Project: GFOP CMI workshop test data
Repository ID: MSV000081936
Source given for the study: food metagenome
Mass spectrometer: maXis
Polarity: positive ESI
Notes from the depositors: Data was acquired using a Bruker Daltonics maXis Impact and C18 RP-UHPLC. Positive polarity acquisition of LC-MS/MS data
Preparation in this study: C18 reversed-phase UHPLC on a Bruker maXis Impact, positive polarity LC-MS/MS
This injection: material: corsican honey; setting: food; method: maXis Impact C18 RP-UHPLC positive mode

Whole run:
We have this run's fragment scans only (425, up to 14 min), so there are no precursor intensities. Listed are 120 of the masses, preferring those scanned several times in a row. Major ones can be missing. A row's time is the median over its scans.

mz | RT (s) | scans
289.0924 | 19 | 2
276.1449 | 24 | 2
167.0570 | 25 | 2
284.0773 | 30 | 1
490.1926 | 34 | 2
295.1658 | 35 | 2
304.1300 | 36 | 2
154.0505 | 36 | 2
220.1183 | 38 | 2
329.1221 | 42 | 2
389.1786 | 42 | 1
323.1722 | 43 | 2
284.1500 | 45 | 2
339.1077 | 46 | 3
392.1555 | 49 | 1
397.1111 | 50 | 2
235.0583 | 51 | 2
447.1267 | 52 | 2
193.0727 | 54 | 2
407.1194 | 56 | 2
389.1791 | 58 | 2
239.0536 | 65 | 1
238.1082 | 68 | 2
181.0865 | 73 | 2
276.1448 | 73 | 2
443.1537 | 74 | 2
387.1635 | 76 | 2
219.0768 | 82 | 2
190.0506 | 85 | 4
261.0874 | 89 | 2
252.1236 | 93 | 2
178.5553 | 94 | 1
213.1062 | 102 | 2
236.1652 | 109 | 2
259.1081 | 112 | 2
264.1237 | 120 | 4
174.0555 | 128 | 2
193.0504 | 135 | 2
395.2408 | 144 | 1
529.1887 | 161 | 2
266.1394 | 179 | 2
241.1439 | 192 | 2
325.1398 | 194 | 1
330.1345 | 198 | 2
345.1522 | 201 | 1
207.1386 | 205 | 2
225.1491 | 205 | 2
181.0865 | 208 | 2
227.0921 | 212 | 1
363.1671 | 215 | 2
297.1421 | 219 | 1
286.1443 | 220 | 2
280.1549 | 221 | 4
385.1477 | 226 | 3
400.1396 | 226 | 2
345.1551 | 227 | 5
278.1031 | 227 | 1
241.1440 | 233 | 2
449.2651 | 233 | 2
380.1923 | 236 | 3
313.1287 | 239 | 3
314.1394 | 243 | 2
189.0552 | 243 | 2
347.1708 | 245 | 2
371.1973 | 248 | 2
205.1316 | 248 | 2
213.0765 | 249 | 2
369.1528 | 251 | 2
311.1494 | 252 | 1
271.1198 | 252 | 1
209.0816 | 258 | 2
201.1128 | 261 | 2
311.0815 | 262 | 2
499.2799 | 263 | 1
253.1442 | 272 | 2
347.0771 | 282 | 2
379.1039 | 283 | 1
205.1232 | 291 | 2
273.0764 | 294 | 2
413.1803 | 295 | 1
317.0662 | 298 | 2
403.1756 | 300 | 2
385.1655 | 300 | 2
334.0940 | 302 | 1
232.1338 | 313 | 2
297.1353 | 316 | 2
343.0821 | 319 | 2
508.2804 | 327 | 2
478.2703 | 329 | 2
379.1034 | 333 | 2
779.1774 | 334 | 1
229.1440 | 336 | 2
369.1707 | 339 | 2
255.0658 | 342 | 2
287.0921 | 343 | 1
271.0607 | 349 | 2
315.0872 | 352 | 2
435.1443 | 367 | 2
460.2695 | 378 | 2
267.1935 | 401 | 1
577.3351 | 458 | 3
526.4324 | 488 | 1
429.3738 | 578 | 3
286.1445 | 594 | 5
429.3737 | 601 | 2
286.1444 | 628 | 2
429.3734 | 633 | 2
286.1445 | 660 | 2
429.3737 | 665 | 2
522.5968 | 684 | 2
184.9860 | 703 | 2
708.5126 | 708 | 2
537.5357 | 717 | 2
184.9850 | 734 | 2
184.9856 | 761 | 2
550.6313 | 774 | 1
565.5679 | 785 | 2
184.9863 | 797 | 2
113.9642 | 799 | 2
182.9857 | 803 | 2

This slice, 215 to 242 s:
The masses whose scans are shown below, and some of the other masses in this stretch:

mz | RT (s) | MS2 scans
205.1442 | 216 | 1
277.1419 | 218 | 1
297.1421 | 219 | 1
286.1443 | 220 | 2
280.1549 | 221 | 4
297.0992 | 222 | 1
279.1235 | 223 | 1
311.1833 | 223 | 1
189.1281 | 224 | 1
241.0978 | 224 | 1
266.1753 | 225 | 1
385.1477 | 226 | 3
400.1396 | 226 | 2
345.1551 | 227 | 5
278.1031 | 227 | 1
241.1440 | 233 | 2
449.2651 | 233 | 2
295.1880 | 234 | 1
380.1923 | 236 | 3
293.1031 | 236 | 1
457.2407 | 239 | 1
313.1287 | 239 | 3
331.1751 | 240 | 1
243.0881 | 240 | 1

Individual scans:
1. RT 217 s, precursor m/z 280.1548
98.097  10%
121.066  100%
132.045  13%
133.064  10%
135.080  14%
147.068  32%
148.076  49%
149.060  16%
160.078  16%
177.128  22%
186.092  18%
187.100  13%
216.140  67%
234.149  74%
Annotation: Composition C15H22NO4+; not identified further. Confidence 1.00.
Annotated peaks: 98.097 C6H12N+; 121.066 C8H9O+; 132.045 C8H6NO+; 135.080 C9H11O+; 147.068 C9H9NO+•; 148.076 C9H10NO+; 149.060 C9H9O2+; 177.128 C12H17O+; 186.092 C12H12NO+; 187.100 C12H13NO+•; 216.140 C14H18NO+ loss of CH2O2 + H2O; 234.149 C14H20NO2+ loss of CH2O2

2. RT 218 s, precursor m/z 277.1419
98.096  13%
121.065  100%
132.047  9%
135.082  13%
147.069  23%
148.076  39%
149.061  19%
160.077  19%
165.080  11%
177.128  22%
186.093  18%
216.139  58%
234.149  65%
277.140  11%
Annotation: By mass alone: 121.065 C8H9O+, 98.096 C6H12N+.

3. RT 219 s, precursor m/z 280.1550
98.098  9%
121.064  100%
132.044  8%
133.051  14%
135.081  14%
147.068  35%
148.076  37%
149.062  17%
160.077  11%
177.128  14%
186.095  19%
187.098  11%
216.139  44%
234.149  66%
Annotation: Composition C15H22NO4+; not identified further. Confidence 1.00.
Annotated peaks: 98.098 C6H12N+; 121.064 C8H9O+; 132.044 C8H6NO+; 135.081 C9H11O+; 147.068 C9H9NO+•; 148.076 C9H10NO+; 160.077 C10H10NO+; 177.128 C12H17O+; 216.139 C14H18NO+ loss of CH2O2 + H2O; 234.149 C14H20NO2+ loss of CH2O2

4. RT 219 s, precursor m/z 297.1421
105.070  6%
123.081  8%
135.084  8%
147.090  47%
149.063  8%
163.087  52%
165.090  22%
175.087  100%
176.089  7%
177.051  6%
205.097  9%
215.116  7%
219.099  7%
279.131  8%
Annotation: By mass alone: 123.081 C8H11O+, 105.070 C8H9+.

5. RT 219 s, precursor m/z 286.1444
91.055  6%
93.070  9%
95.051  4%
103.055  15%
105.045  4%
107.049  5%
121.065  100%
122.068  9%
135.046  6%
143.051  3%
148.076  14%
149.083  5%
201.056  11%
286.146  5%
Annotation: C17H20NO3+; most likely C17H19NO3 as [M+H]+. No structure assigned. Confidence 0.93.
Annotated peaks: 91.055 C7H7+; 93.070 C7H9+; 103.055 C8H7+; 107.049 C7H7O+; 121.065 C8H9O+; 135.046 C8H7O2+; 148.076 C9H10NO+; 201.056 C12H9O3+ loss of C5H11N; 286.146 precursor
Candidates for C17H19NO3 [M+H]+, with the chance of each: 15% 3-(4-hydroxyphenyl)-N-[2-(4-hydroxyphenyl)ethyl]propanamide, O=C(CCc1ccc(O)cc1)NCCc1ccc(O)cc1; 85% something else

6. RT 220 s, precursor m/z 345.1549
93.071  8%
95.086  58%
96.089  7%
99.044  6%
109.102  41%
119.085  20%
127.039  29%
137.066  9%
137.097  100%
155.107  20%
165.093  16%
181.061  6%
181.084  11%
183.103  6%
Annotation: Composition C16H25O8+; not identified further. Confidence 0.97.
Annotated peaks: 93.071 C7H9+; 95.086 C7H11+; 99.044 C5H7O2+; 109.102 C8H13+; 127.039 C6H7O3+; 137.097 C9H13O+; 155.107 C9H15O2+; 165.093 C10H13O2+; 183.103 C10H15O3+

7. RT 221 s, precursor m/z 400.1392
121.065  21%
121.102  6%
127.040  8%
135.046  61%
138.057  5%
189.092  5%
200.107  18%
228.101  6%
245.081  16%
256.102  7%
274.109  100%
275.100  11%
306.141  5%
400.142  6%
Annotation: C21H22NO7+; most likely C21H21NO7 as [M+H]+. No structure assigned. This scan alone may not settle the call. Confidence 0.77.
Annotated peaks: 121.065 C8H9O+; 121.102 C9H13+; 127.040 C6H7O3+; 189.092 C12H13O2+; 200.107 C13H14NO+; 245.081 C14H13O4+; 274.109 C15H16NO4+; 275.100 C11H17NO7+•; 400.142 precursor

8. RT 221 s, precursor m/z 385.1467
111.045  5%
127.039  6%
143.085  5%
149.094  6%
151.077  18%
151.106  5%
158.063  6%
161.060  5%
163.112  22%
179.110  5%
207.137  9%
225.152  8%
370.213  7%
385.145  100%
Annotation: By mass alone: 163.112 C11H15O+, 151.077 C9H11O2+.

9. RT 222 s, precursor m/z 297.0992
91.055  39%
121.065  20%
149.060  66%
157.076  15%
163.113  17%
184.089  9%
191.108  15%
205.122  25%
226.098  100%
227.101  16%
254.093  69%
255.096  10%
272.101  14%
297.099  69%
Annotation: Formula candidates: C15H13N4O3+, score 0.47. Precursor loses HNCO to 254.093. By mass alone: 163.113 C11H15O+, 157.076 C10H9N2+, 121.065 C8H9O+, 91.055 C7H7+. Commonly read as 91.055 (benzyl or tropylium), though other structures fit.

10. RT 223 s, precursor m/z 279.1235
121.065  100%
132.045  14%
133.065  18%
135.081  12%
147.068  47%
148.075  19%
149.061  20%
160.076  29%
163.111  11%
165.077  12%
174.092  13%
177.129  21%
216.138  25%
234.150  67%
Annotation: Composition C15H19O5+; not identified further.

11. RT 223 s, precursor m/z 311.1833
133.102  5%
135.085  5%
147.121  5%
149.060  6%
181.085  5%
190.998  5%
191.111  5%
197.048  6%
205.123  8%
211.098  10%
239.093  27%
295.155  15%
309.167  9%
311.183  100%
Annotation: By mass alone: 133.102 C10H13+.

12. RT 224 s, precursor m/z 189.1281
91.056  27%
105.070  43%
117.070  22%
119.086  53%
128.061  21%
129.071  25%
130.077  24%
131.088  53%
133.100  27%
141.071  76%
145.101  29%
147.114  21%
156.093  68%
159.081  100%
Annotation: Composition C13H17O+; not identified further. This scan alone may not settle the call. Confidence 0.97.
Annotated peaks: 105.070 C8H9+ loss of C5H8O; 117.070 C9H9+ loss of C4H8O; 119.086 C9H11+ loss of C4H6O; 129.071 C10H9+ loss of C3H8O; 130.077 C10H10+•; 141.071 C11H9+; 145.101 C11H13+ loss of C2H4O; 156.093 C12H12+•; 159.081 C11H11O+ loss of C2H6

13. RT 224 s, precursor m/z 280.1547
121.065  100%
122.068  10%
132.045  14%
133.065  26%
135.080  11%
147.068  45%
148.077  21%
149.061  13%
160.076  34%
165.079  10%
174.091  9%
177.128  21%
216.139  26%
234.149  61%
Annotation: Composition C15H22NO4+; not identified further. Confidence 1.00.
Annotated peaks: 121.065 C8H9O+; 132.045 C8H6NO+; 133.065 C9H9O+; 135.080 C9H11O+; 147.068 C9H9NO+•; 148.077 C9H10NO+; 149.061 C9H9O2+; 160.076 C10H10NO+; 165.079 C9H11NO2+•; 174.091 C11H12NO+; 177.128 C12H17O+; 216.139 C14H18NO+ loss of CH2O2 + H2O; 234.149 C14H20NO2+ loss of CH2O2

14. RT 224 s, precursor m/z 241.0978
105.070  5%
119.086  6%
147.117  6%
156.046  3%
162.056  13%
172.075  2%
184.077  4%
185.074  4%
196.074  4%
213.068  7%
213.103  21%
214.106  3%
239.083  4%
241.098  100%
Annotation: C14H13N2O2+; most likely C14H12N2O2 as [M+H]+. No structure assigned. Confidence 0.92.
Annotated peaks: 105.070 C8H9+; 156.046 C10H6NO+ loss of C4H7NO; 162.056 C9H8NO2+ loss of C5H5N; 184.077 C12H10NO+ loss of C2H3NO; 213.103 C13H13N2O+ loss of CO; 241.098 precursor

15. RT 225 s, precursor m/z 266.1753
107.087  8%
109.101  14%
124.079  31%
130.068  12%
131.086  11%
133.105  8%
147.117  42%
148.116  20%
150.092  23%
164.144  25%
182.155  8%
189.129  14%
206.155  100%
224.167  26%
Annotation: Composition C15H24NO3+; not identified further. Confidence 0.99.
Annotated peaks: 109.101 C8H13+; 131.086 C10H11+; 147.117 C11H15+; 150.092 C9H12NO+; 164.144 C11H18N+; 182.155 C11H20NO+ loss of C4H4O2; 206.155 C13H20NO+ loss of C2H4O2

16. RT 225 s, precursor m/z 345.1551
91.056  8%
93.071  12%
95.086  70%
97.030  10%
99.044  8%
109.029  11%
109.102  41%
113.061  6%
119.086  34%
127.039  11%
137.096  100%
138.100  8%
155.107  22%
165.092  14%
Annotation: C16H25O8+; most likely C16H24O8 as [M+H]+. No structure assigned. Confidence 0.71.
Annotated peaks: 91.056 C7H7+; 93.071 C7H9+; 95.086 C7H11+; 97.030 C5H5O2+; 99.044 C5H7O2+; 109.029 C6H5O2+; 109.102 C8H13+; 113.061 C6H9O2+; 119.086 C9H11+; 127.039 C6H7O3+; 137.096 C9H13O+; 155.107 C9H15O2+; 165.092 C10H13O2+

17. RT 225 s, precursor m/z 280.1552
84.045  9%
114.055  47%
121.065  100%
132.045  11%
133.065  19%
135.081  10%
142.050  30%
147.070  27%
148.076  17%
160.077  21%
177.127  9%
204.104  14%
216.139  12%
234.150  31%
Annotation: Composition C15H22NO4+; not identified further. Confidence 1.00.
Annotated peaks: 84.045 C4H6NO+; 114.055 C5H8NO2+; 121.065 C8H9O+; 132.045 C8H6NO+; 133.065 C9H9O+; 135.081 C9H11O+; 142.050 C6H8NO3+; 148.076 C9H10NO+; 160.077 C10H10NO+; 204.104 C12H14NO2+ loss of C3H8O2; 216.139 C14H18NO+ loss of CH2O2 + H2O; 234.150 C14H20NO2+ loss of CH2O2

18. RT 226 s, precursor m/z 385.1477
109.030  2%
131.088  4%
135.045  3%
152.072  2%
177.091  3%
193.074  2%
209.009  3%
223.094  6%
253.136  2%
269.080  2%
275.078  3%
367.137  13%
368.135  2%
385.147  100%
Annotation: Ion formula probably C16H26NaO9+.

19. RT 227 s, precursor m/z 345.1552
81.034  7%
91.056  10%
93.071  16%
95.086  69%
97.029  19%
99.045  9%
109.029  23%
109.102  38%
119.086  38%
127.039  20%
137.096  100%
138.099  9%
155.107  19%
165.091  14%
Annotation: C16H25O8+; most likely C16H24O8 as [M+H]+. No structure assigned. Confidence 0.71.
Annotated peaks: 81.034 C5H5O+; 91.056 C7H7+; 93.071 C7H9+; 95.086 C7H11+; 97.029 C5H5O2+; 99.045 C5H7O2+; 109.029 C6H5O2+; 109.102 C8H13+; 119.086 C9H11+; 127.039 C6H7O3+; 137.096 C9H13O+; 155.107 C9H15O2+; 165.091 C10H13O2+

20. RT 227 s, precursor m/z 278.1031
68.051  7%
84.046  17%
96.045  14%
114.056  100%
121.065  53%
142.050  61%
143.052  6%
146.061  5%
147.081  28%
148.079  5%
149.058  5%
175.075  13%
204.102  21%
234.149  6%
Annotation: C14H16NO5+; most likely C14H15NO5 as [M+H]+. No structure assigned. Confidence 0.89.
Annotated peaks: 84.046 C4H6NO+; 96.045 C5H6NO+; 114.056 C5H8NO2+; 121.065 C8H9O+; 142.050 C6H8NO3+; 146.061 C9H8NO+; 147.081 C10H11O+; 175.075 C11H11O2+; 204.102 C12H14NO2+ loss of C2H2O3
Candidates for C14H15NO5 [M+H]+, with the chance of each: 13% COc1ccc(C(=O)CN2C(=O)CCC2C(=O)O)cc1 (in silico); 87% something else

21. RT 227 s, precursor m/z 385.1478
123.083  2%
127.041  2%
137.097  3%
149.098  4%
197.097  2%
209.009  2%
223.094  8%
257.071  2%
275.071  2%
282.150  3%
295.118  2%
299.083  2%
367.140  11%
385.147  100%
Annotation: Ion formula probably C16H26NaO9+.

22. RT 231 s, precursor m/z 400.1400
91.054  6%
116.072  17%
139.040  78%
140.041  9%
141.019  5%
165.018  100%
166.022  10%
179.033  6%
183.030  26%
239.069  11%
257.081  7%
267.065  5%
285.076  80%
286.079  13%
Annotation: C21H22NO7+; most likely C21H21NO7 as [M+H]+. No structure assigned. Confidence 0.88.
Annotated peaks: 91.054 C7H7+; 116.072 C5H10NO2+; 139.040 C7H7O3+; 141.019 C6H5O4+; 165.018 C8H5O4+; 183.030 C8H7O5+; 285.076 C16H13O5+

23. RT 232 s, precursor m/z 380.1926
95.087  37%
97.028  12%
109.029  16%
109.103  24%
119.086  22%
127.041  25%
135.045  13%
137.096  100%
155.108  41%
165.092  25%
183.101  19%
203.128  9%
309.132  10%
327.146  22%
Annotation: C16H30NO9+; most likely C16H26O9 as [M+NH4]+. No structure assigned. Confidence 0.96.
Annotated peaks: 95.087 C7H11+; 97.028 C5H5O2+; 109.029 C6H5O2+; 119.086 C9H11+; 135.045 C8H7O2+; 137.096 C9H13O+; 155.108 C9H15O2+; 165.092 C10H13O2+; 203.128 C10H19O4+; 327.146 C16H23O7+ loss of 2 H2O + NH3

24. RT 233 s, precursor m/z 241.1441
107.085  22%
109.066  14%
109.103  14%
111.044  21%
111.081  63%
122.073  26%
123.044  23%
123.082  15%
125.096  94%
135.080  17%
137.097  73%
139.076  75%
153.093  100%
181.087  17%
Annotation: C13H21O4+; most likely C13H20O4 as [M+H]+. No structure assigned. Confidence 0.95.
Annotated peaks: 107.085 C8H11+; 109.066 C7H9O+; 109.103 C8H13+; 111.044 C6H7O2+; 111.081 C7H11O+; 122.073 C8H10O+•; 123.044 C7H7O2+; 123.082 C8H11O+; 125.096 C8H13O+; 135.080 C9H11O+; 137.097 C9H13O+; 139.076 C8H11O2+; 181.087 C10H13O3+ loss of C3H8O

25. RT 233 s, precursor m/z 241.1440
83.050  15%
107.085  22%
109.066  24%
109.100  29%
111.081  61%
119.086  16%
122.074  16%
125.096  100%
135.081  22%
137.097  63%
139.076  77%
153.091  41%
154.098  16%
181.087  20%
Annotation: C13H21O4+; most likely C13H20O4 as [M+H]+. No structure assigned. Confidence 0.94.
Annotated peaks: 83.050 C5H7O+; 109.066 C7H9O+; 111.081 C7H11O+; 119.086 C9H11+; 122.074 C8H10O+•; 125.096 C8H13O+; 135.081 C9H11O+; 137.097 C9H13O+; 139.076 C8H11O2+; 153.091 C9H13O2+ loss of C4H8O2; 181.087 C10H13O3+ loss of C3H8O

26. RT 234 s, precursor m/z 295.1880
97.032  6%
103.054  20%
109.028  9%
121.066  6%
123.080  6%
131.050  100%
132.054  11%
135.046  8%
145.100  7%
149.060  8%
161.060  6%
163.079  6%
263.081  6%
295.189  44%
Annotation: No annotation.

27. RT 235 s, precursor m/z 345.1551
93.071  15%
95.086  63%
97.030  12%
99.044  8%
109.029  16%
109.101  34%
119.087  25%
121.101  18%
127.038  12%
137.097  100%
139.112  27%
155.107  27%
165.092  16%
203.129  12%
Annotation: Composition C16H25O8+; not identified further. Confidence 0.97.
Annotated peaks: 93.071 C7H9+; 95.086 C7H11+; 97.030 C5H5O2+; 99.044 C5H7O2+; 109.029 C6H5O2+; 109.101 C8H13+; 119.087 C9H11+; 121.101 C9H13+; 137.097 C9H13O+; 139.112 C9H15O+; 155.107 C9H15O2+; 165.092 C10H13O2+; 203.129 C10H19O4+

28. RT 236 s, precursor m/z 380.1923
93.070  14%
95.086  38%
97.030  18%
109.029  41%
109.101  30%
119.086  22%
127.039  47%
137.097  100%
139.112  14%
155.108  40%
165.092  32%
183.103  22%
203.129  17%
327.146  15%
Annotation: C16H30NO9+; most likely C16H26O9 as [M+NH4]+. No structure assigned. Confidence 0.98. Likely class: Saccharolipids.
Annotated peaks: 93.070 C7H9+; 95.086 C7H11+; 97.030 C5H5O2+; 109.029 C6H5O2+; 109.101 C8H13+; 119.086 C9H11+; 127.039 C6H7O3+; 137.097 C9H13O+; 139.112 C9H15O+; 155.108 C9H15O2+; 165.092 C10H13O2+; 183.103 C10H15O3+; 203.129 C10H19O4+; 327.146 C16H23O7+ loss of 2 H2O + NH3

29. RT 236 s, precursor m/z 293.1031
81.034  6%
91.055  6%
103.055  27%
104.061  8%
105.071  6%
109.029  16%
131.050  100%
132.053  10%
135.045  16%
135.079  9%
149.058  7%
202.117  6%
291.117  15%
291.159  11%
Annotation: C15H17O6+; most likely C15H16O6 as [M+H]+. No structure assigned. Confidence 0.79.
Annotated peaks: 81.034 C5H5O+; 91.055 C7H7+; 103.055 C8H7+; 105.071 C8H9+; 109.029 C6H5O2+; 131.050 C9H7O+; 135.045 C8H7O2+
Candidates for C15H18O7 [M+H-H2O]+, with the chance of each: 13% 1-O-trans-cinnamoyl-beta-D-glucopyranose, O=C(C=Cc1ccccc1)OC1OC(CO)C(O)C(O)C1O; 4% t-Cinnamoyl glucose, O=C(C=Cc1ccccc1)OCC1OC(O)C(O)C(O)C1O; 83% something else

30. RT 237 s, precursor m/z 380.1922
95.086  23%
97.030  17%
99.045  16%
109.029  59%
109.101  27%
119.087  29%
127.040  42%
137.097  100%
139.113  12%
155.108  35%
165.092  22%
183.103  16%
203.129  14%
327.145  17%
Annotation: C16H30NO9+; most likely C16H26O9 as [M+NH4]+. No structure assigned. Confidence 0.97. Likely class: Saccharolipids.
Annotated peaks: 95.086 C7H11+; 97.030 C5H5O2+; 99.045 C5H7O2+; 109.029 C6H5O2+; 109.101 C8H13+; 119.087 C9H11+; 127.040 C6H7O3+; 137.097 C9H13O+; 139.113 C9H15O+; 155.108 C9H15O2+; 165.092 C10H13O2+; 183.103 C10H15O3+; 203.129 C10H19O4+; 327.145 C16H23O7+ loss of 2 H2O + NH3

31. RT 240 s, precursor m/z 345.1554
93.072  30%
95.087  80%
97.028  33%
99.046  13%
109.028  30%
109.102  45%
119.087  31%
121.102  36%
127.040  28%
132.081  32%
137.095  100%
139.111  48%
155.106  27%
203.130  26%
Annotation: Composition C16H25O8+; not identified further. This scan alone may not settle the call.

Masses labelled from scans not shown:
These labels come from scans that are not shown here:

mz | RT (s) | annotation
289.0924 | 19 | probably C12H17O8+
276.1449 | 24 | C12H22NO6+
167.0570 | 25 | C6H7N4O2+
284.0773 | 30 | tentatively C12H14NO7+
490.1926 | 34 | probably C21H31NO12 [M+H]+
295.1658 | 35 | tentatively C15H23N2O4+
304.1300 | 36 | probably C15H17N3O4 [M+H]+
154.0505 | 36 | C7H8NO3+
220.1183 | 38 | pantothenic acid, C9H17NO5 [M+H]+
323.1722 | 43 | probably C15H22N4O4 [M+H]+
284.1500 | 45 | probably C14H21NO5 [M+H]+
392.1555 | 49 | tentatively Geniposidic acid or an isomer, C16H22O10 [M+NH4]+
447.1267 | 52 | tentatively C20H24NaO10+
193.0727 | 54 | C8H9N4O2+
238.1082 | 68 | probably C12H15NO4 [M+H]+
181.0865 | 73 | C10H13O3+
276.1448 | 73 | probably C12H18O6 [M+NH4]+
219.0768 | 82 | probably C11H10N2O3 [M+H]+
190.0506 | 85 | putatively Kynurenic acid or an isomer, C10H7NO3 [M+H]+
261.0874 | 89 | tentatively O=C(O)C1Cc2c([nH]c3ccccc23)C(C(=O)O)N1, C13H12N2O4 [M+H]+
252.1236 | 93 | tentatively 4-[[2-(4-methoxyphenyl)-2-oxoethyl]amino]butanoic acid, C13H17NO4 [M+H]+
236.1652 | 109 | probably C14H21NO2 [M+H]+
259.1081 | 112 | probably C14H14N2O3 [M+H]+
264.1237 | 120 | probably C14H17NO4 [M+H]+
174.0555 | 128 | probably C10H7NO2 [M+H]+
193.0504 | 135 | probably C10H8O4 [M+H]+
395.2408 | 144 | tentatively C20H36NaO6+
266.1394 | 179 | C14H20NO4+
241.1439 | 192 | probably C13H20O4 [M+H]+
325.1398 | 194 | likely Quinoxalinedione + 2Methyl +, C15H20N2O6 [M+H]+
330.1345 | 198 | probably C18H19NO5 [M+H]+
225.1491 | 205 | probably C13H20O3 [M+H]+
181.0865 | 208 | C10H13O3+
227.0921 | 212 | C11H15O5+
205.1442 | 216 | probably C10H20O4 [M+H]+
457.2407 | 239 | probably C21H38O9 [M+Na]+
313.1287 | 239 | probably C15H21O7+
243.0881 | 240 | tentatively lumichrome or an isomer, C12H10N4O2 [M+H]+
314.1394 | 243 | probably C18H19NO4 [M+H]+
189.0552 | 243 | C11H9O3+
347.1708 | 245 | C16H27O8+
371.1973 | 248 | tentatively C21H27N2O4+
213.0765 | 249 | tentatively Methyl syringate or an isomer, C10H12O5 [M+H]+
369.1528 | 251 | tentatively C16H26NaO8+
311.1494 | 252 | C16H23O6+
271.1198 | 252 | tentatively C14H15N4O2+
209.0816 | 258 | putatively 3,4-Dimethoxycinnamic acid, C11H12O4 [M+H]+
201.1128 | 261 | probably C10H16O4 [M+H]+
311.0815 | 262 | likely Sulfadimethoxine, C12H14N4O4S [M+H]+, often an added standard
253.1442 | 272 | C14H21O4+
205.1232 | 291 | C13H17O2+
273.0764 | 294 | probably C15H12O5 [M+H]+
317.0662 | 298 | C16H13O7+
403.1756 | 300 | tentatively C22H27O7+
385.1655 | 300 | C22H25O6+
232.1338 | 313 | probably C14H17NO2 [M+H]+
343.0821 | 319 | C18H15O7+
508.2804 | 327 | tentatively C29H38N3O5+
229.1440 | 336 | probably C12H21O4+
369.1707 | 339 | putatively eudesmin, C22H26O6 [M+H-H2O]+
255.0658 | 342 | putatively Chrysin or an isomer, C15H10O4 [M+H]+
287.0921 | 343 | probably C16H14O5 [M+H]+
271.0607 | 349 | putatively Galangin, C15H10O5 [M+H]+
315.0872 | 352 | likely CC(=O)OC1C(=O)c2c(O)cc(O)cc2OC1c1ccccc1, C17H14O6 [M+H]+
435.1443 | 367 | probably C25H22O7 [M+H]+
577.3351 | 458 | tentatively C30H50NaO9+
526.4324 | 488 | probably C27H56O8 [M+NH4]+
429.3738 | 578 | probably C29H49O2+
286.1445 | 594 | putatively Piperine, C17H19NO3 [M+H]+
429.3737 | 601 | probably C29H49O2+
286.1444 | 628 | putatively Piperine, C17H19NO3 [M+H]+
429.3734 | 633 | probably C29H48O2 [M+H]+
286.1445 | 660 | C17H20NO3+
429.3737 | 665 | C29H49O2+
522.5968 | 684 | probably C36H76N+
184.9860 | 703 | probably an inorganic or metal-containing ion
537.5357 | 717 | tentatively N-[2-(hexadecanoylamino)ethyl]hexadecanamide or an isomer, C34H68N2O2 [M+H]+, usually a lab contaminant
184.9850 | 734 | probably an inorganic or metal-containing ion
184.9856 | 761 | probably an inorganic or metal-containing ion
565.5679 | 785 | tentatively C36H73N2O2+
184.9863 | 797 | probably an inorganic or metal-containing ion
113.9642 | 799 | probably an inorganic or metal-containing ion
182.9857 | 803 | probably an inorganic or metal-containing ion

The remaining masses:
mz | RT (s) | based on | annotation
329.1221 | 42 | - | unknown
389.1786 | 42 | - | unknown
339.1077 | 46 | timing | probably [M+H-2H2O]+ of the molecule that gives 392.1555 (tentatively Geniposidic acid or an isomer)
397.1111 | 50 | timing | probably [M+Na]+ of the molecule that gives 392.1555 (tentatively Geniposidic acid or an isomer)
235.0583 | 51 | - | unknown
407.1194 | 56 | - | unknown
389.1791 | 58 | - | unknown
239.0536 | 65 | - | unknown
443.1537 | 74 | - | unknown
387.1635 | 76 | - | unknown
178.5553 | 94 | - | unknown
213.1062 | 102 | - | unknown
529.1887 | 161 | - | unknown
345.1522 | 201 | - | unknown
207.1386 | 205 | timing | probably [M+H-H2O]+ of the molecule that gives 225.1491 (C13H20O3)
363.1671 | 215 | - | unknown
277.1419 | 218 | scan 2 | unknown
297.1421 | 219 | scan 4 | unknown
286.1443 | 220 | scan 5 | probably C17H19NO3 [M+H]+
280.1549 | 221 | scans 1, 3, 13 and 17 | C15H22NO4+
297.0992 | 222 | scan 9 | unknown
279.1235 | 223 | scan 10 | probably C15H19O5+
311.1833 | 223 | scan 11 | unknown
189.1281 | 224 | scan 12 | probably C13H17O+
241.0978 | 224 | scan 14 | probably C14H12N2O2 [M+H]+
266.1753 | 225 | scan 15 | C15H24NO3+
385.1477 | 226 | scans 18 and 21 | tentatively C16H26NaO9+
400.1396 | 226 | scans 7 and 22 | probably C21H21NO7 [M+H]+
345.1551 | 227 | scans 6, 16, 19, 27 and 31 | probably C16H24O8 [M+H]+
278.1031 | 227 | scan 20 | probably C14H15NO5 [M+H]+
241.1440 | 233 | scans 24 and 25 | probably C13H20O4 [M+H]+
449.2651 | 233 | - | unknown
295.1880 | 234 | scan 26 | unknown
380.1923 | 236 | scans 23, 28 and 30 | probably C16H26O9 [M+NH4]+
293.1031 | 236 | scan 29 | probably C15H16O6 [M+H]+
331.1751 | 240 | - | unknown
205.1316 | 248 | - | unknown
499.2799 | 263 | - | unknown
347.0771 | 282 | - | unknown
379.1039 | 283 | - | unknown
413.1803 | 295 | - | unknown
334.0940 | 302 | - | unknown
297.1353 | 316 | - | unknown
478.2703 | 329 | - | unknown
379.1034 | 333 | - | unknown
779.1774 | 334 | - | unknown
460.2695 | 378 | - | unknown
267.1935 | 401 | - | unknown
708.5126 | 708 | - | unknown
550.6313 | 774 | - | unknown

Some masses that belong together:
- At 49 s, 3 masses probably come from one molecule, tentatively Geniposidic acid or an isomer (C16H22O10): 392.1555 [M+NH4]+, 397.1111 [M+Na]+ and 339.1077 [M+H-2H2O]+.
- At 205 s, 2 masses probably come from one molecule, C13H20O3: 225.1491 [M+H]+ and 207.1386 [M+H-H2O]+.